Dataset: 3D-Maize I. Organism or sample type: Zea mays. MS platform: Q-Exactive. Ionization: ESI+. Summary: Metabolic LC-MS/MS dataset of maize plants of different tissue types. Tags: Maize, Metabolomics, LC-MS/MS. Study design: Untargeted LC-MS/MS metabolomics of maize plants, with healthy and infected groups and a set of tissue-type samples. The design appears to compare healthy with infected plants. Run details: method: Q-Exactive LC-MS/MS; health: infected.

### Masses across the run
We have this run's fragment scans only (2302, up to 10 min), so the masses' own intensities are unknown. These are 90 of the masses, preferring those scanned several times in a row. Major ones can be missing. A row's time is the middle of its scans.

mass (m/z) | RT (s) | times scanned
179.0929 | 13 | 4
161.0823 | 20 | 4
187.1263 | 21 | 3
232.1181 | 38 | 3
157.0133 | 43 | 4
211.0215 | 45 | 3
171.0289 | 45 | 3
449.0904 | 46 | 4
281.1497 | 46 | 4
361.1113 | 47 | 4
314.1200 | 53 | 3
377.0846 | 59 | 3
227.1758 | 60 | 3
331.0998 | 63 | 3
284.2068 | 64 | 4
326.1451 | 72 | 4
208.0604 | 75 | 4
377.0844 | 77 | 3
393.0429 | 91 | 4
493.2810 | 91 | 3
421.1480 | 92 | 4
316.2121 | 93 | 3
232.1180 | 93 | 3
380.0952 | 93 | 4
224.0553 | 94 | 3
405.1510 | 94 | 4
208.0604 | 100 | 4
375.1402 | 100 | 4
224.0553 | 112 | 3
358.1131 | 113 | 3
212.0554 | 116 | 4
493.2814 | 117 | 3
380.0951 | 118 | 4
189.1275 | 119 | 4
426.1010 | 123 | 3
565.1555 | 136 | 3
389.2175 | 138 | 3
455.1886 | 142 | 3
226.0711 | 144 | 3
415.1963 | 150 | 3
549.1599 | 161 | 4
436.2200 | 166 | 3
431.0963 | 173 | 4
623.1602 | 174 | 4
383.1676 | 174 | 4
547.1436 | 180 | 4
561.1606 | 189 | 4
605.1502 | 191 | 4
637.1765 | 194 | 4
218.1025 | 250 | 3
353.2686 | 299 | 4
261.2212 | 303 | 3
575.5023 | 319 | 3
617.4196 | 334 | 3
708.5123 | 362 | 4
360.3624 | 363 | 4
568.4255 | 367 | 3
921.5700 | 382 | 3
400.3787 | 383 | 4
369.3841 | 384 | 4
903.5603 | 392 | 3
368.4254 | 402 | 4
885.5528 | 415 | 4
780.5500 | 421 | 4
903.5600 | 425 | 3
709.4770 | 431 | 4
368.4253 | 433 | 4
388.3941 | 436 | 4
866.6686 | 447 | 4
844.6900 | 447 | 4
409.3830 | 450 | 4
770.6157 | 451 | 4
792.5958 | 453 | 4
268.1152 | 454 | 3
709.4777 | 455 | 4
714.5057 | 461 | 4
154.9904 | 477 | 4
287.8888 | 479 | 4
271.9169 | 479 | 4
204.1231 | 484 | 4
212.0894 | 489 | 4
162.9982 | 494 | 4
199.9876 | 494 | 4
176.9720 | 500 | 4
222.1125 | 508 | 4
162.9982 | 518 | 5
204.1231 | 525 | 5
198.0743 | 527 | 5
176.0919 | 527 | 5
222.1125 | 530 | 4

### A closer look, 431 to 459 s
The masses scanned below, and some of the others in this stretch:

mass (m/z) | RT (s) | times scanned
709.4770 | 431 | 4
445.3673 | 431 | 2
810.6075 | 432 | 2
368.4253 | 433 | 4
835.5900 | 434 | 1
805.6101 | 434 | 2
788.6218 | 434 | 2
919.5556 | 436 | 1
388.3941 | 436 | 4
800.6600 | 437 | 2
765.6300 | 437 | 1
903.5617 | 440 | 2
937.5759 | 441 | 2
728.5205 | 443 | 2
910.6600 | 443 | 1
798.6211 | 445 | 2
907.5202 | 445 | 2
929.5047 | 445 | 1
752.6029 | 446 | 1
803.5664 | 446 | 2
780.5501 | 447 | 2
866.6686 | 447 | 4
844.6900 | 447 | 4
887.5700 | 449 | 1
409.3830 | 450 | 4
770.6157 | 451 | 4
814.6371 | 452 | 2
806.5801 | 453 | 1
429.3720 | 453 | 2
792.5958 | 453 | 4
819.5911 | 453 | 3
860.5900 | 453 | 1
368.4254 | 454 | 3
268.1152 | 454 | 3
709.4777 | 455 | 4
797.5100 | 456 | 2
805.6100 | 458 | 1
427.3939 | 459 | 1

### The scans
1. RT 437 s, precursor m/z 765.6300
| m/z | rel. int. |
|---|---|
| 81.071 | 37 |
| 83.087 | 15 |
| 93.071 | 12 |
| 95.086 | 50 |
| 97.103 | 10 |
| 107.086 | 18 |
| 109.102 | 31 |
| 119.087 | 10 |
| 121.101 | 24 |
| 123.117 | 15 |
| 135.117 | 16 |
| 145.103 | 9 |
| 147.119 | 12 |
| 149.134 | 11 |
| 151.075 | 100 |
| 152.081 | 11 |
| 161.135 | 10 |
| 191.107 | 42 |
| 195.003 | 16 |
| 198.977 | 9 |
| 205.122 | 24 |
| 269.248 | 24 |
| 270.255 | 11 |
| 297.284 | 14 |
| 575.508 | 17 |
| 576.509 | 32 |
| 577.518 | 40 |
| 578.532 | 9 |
By mass alone: 135.117 C10H15+, 123.117 C9H15+, 121.101 C9H13+, 109.102 C8H13+, 107.086 C8H11+, 95.086 C7H11+, 81.071 C6H9+.

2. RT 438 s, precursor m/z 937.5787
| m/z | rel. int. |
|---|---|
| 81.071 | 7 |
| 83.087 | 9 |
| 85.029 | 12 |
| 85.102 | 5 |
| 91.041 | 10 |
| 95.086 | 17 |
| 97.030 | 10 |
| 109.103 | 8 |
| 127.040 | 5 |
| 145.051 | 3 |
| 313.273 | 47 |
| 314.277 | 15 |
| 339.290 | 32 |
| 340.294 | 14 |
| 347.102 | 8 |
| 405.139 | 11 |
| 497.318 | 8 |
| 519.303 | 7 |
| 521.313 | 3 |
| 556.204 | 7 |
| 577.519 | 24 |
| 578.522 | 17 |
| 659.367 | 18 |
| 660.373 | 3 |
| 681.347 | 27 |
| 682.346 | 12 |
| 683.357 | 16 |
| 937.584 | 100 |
By mass alone: 145.051 C7H5N4+, 95.086 C7H11+, 85.029 C4H5O2+.

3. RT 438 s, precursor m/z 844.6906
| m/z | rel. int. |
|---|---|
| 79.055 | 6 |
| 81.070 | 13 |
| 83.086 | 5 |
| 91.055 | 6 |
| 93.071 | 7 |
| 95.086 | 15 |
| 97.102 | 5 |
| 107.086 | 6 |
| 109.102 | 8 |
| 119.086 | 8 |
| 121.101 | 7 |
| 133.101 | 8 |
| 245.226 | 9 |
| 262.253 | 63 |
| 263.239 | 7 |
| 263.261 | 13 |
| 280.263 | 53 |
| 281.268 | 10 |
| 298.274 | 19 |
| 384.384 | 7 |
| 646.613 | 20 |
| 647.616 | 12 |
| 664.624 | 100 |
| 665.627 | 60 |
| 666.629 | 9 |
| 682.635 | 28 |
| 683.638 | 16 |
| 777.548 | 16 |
A weak lead: HexCer 42:1;O4, C48H93NO10, [M+H]+. Estimated probability 0.61.
Peak formulas, by exact mass:
- 79.055 C6H7+
- 81.070 C6H9+
- 83.086 C6H11+
- 91.055 C7H7+
- 95.086 C7H11+
- 97.102 C7H13+
- 107.086 C8H11+
- 109.102 C8H13+
- 119.086 C9H11+
- 121.101 C9H13+
- 133.101 C10H13+
- 245.226 C18H29+
- 262.253 C18H32N+
- 280.263 C18H34NO+
- 298.274 C18H36NO2+
- 384.384 C24H50NO2+
- 646.613 C42H80NO3+
- 647.616 C46H79O+
- 664.624 C42H82NO4+
- 665.627 C46H81O2+
- 682.635 C42H84NO5+
- 683.638 C46H83O3+

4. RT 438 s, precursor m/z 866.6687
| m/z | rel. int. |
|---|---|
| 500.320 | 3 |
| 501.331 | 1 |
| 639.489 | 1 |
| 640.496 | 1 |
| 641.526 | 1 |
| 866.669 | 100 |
Elutes with scan 3, and the two masses fit one molecule, C48H93NO10, as [M+H]+ there and [M+Na]+ here. That would make the ion C48H93NNaO10+.
Peak formulas, by exact mass:
- 500.320 C24H47NNaO8+
- 866.669 C48H93NNaO10+ (precursor)

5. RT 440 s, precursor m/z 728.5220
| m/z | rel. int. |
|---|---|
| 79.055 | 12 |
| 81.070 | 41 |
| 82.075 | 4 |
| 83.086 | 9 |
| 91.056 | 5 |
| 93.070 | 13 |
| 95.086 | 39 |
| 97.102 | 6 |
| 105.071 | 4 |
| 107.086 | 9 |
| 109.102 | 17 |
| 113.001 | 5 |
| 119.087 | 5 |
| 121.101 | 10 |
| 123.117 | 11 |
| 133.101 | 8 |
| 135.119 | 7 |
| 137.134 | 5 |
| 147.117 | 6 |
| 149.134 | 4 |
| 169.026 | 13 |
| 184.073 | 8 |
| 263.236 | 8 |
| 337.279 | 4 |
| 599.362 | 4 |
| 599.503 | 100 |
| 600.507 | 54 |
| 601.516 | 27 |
Ion formula probably C40H75NO8P+. Estimated probability 0.79.
Peak formulas, by exact mass:
- 79.055 C6H7+
- 81.070 C6H9+
- 83.086 C6H11+
- 93.070 C7H9+
- 95.086 C7H11+
- 97.102 C7H13+
- 107.086 C8H11+
- 109.102 C8H13+
- 121.101 C9H13+
- 123.117 C9H15+
- 133.101 C10H13+
- 147.117 C11H15+
- 169.026 C4H10O5P+
- 184.073 C5H15NO4P+
- 263.236 C18H31O+
- 599.503 C39H67O4+

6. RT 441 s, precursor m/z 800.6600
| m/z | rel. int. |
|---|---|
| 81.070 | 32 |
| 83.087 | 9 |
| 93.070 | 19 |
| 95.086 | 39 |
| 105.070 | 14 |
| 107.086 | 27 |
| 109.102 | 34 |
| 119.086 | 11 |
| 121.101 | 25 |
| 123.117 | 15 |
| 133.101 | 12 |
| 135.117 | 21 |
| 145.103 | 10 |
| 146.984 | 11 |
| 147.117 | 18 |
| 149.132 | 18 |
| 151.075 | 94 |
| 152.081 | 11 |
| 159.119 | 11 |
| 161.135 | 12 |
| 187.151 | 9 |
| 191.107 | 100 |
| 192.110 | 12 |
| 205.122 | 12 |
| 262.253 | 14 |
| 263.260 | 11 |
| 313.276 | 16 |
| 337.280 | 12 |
By mass alone: 149.132 C11H17+, 147.117 C11H15+, 135.117 C10H15+, 133.101 C10H13+, 123.117 C9H15+, 121.101 C9H13+, 119.086 C9H11+, 109.102 C8H13+, 107.086 C8H11+, 105.070 C8H9+, 95.086 C7H11+, 93.070 C7H9+, 81.070 C6H9+.

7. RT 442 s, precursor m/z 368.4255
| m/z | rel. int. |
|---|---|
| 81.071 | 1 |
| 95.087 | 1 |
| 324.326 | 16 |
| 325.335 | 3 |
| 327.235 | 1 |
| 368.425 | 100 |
Ion formula probably C25H54N+. A better scan would help confirm this.

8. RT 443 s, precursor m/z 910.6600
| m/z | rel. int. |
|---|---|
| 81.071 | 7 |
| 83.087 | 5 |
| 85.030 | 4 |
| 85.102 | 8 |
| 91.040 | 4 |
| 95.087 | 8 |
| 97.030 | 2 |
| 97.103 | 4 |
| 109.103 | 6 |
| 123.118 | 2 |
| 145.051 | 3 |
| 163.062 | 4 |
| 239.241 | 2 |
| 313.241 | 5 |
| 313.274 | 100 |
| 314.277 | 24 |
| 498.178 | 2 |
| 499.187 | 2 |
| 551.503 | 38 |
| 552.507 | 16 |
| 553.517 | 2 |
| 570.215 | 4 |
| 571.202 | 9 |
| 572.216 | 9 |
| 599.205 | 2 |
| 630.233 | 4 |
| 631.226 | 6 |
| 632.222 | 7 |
By mass alone: 85.102 C6H13+, 81.071 C6H9+.

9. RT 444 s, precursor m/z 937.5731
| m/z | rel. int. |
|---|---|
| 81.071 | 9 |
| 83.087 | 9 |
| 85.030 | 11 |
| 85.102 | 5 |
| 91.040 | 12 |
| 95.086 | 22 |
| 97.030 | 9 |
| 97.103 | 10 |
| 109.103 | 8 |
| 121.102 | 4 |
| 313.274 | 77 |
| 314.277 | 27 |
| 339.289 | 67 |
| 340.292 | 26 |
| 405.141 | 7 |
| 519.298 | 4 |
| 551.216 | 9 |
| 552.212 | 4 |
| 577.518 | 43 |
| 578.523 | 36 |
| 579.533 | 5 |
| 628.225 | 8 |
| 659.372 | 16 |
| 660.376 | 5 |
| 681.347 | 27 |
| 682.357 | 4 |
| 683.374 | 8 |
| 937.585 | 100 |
By mass alone: 121.102 C9H13+, 95.086 C7H11+.

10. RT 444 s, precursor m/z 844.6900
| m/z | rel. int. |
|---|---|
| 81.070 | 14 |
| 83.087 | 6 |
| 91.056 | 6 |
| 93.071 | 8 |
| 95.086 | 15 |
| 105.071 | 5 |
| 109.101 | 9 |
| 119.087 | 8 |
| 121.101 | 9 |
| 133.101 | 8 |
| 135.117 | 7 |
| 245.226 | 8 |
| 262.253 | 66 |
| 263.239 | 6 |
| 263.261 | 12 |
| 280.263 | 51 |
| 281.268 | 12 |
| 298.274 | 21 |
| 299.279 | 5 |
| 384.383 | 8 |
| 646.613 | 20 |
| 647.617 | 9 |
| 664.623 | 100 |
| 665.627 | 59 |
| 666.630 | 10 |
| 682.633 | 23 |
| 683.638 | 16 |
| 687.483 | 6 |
A weak lead: HexCer 42:1;O4, C48H93NO10, [M+H]+. Estimated probability 0.61.
Peak formulas, by exact mass:
- 81.070 C6H9+
- 93.071 C7H9+
- 95.086 C7H11+
- 109.101 C8H13+
- 121.101 C9H13+
- 133.101 C10H13+
- 135.117 C10H15+
- 245.226 C18H29+
- 262.253 C18H32N+
- 280.263 C18H34NO+
- 298.274 C18H36NO2+
- 384.383 C24H50NO2+
- 646.613 C42H80NO3+
- 664.623 C42H82NO4+
- 665.627 C46H81O2+
- 682.633 C42H84NO5+
- 683.638 C46H83O3+

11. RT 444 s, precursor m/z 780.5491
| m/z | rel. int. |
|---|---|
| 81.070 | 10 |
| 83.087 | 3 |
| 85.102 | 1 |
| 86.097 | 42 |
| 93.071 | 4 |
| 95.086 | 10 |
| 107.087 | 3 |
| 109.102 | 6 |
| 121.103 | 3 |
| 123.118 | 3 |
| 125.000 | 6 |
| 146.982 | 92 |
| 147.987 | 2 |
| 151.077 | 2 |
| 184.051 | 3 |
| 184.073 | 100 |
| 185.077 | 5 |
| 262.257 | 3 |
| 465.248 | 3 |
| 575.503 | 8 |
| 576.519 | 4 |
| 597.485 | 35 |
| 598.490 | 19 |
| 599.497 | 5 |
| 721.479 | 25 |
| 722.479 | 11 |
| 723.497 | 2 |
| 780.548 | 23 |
Ion formula C42H80NNaO8P+; adduct and structure open. Estimated probability 0.99. Class: Glycerophospholipids.
Peak formulas, by exact mass:
- 81.070 C6H9+
- 86.097 C5H12N+
- 95.086 C7H11+
- 109.102 C8H13+
- 146.982 C2H5NaO4P+
- 721.479 C39H71NaO8P+ loss of C3H9N
- 780.548 C42H80NNaO8P+ (precursor)

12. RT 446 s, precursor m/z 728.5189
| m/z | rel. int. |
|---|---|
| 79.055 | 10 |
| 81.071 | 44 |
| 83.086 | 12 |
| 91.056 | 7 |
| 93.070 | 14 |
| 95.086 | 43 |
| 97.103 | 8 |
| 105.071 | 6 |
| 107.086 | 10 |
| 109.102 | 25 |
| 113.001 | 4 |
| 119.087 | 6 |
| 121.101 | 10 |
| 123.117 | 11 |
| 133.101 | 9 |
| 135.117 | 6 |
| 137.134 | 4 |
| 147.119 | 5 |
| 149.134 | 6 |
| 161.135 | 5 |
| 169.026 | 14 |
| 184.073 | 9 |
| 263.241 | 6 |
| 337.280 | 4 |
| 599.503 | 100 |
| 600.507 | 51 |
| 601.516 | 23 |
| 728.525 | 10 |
Ion formula probably C40H75NO8P+. Estimated probability 0.79.
Peak formulas, by exact mass:
- 79.055 C6H7+
- 81.071 C6H9+
- 83.086 C6H11+
- 93.070 C7H9+
- 95.086 C7H11+
- 107.086 C8H11+
- 109.102 C8H13+
- 121.101 C9H13+
- 123.117 C9H15+
- 133.101 C10H13+
- 135.117 C10H15+
- 169.026 C4H10O5P+
- 184.073 C5H15NO4P+
- 599.503 C39H67O4+
- 728.525 C40H75NO8P+ (precursor)

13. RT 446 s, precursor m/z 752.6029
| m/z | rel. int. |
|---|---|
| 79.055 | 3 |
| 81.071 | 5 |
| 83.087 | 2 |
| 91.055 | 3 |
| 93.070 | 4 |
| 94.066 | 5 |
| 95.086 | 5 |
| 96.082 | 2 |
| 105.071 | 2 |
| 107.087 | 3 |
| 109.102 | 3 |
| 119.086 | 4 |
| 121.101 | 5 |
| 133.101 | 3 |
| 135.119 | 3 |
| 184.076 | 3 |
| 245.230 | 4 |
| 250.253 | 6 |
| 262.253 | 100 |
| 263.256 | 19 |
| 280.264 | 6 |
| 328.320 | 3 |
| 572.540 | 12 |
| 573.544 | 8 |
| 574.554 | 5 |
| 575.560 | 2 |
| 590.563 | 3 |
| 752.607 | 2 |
A weak lead: HexCer 38:3;O2, C44H81NO8, [M+H]+. Estimated probability 0.51.
Peak formulas, by exact mass:
- 81.071 C6H9+
- 94.066 C6H8N+
- 95.086 C7H11+
- 121.101 C9H13+
- 250.253 C17H32N+
- 262.253 C18H32N+
- 280.264 C18H34NO+
- 572.540 C38H70NO2+
- 752.607 C44H82NO8+ (precursor)

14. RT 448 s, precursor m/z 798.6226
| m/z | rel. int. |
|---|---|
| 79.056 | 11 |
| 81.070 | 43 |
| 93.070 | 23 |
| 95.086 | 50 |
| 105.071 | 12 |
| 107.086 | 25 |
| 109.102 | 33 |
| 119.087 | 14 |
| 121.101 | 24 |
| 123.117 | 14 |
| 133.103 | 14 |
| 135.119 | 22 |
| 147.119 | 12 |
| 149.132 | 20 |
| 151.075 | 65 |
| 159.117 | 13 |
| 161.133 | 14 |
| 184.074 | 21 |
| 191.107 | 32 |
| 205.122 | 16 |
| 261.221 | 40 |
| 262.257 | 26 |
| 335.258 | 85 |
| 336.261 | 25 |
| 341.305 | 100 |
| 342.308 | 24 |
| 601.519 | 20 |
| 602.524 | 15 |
By mass alone: 161.133 C12H17+, 159.117 C12H15+, 149.132 C11H17+, 123.117 C9H15+, 121.101 C9H13+, 109.102 C8H13+, 107.086 C8H11+, 95.086 C7H11+, 93.070 C7H9+, 81.070 C6H9+.

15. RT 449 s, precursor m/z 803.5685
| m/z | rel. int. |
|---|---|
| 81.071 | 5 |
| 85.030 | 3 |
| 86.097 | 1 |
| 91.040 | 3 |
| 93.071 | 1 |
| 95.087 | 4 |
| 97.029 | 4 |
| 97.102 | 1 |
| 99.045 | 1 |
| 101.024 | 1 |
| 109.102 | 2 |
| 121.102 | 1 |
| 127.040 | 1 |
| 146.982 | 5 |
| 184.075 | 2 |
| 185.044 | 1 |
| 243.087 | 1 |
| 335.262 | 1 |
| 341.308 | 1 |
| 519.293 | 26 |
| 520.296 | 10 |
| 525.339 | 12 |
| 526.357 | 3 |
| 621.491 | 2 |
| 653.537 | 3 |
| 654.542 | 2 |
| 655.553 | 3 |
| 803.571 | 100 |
Ion formula C44H81N2NaO7P+; adduct and structure open. A better scan would help confirm this.

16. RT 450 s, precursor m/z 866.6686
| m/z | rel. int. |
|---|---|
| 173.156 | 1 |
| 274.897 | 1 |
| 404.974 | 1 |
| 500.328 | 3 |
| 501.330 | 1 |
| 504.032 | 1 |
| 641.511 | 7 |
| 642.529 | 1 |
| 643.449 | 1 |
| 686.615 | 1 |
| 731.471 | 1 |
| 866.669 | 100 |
This mass peaks at the same time as that of scan 3, and together they fit one molecule, C48H93NO10, as [M+H]+ there and [M+Na]+ here. So this ion is probably C48H93NNaO10+.

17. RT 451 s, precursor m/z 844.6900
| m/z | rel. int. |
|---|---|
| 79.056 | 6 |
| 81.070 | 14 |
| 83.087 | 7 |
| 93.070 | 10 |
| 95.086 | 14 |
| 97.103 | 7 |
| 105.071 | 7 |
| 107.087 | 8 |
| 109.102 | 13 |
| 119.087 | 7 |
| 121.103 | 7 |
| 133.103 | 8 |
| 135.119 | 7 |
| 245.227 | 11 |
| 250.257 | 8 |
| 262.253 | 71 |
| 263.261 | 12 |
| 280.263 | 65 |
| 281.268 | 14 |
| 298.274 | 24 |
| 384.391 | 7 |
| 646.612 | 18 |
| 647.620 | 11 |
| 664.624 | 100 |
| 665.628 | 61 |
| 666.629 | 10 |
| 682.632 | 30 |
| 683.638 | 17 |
A weak lead: HexCer 42:1;O4, C48H93NO10, [M+H]+. Estimated probability 0.61.
Peak formulas, by exact mass:
- 81.070 C6H9+
- 93.070 C7H9+
- 95.086 C7H11+
- 109.102 C8H13+
- 245.227 C18H29+
- 262.253 C18H32N+
- 280.263 C18H34NO+
- 298.274 C18H36NO2+
- 646.612 C42H80NO3+
- 664.624 C42H82NO4+
- 683.638 C46H83O3+

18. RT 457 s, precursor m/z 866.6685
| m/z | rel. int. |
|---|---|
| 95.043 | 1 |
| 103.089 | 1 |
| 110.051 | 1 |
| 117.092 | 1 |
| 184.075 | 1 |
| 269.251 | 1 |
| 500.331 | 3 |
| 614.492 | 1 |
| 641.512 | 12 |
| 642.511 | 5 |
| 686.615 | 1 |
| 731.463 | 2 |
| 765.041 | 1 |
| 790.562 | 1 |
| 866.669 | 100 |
This mass peaks at the same time as that of scan 3, and the two masses fit one molecule, C48H93NO10, as [M+H]+ there and [M+Na]+ here. So this ion is probably C48H93NNaO10+.

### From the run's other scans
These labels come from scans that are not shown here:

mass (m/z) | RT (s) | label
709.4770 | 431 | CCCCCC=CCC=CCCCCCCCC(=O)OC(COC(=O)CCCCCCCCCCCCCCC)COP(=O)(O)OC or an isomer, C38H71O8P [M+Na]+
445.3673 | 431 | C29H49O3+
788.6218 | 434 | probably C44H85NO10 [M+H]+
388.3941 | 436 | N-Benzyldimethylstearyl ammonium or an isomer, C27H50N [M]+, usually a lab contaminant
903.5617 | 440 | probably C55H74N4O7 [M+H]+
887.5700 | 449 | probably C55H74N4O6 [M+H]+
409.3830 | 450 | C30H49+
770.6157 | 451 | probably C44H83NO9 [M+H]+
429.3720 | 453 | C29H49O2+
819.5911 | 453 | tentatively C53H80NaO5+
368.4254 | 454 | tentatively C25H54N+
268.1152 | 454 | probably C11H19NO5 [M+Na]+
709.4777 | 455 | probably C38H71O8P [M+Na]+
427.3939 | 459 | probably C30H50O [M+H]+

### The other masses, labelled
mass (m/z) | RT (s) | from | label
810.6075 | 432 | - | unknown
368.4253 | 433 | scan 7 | tentatively C25H54N+
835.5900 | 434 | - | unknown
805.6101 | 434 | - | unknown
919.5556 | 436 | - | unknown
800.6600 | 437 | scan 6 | unknown
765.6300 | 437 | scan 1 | unknown
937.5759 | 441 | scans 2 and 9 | unknown
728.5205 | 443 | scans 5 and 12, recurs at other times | tentatively C40H75NO8P+ (perhaps background, or a peak's tail)
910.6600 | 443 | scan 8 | unknown
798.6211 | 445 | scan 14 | unknown
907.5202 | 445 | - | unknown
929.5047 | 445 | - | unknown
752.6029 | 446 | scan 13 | tentatively HexCer 38:3;O2, C44H81NO8 [M+H]+
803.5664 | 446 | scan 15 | probably C44H81N2NaO7P+
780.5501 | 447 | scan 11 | C42H80NNaO8P+
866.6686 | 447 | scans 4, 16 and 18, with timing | probably [M+Na]+ of the molecule that gives 844.6900 (tentatively HexCer 42:1;O4)
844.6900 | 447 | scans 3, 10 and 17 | tentatively HexCer 42:1;O4, C48H93NO10 [M+H]+
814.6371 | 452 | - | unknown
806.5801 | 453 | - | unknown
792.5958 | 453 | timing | probably [M+Na]+ of the molecule that gives 770.6157 (C44H83NO9)
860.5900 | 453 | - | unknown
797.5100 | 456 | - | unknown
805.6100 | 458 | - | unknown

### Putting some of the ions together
- At 447 s, 2 masses probably come from one molecule, tentatively HexCer 42:1;O4 (C48H93NO10): 844.6900 [M+H]+ and 866.6686 [M+Na]+.
- At 451 s, 2 masses probably come from one molecule, C44H83NO9: 770.6157 [M+H]+ and 792.5958 [M+Na]+.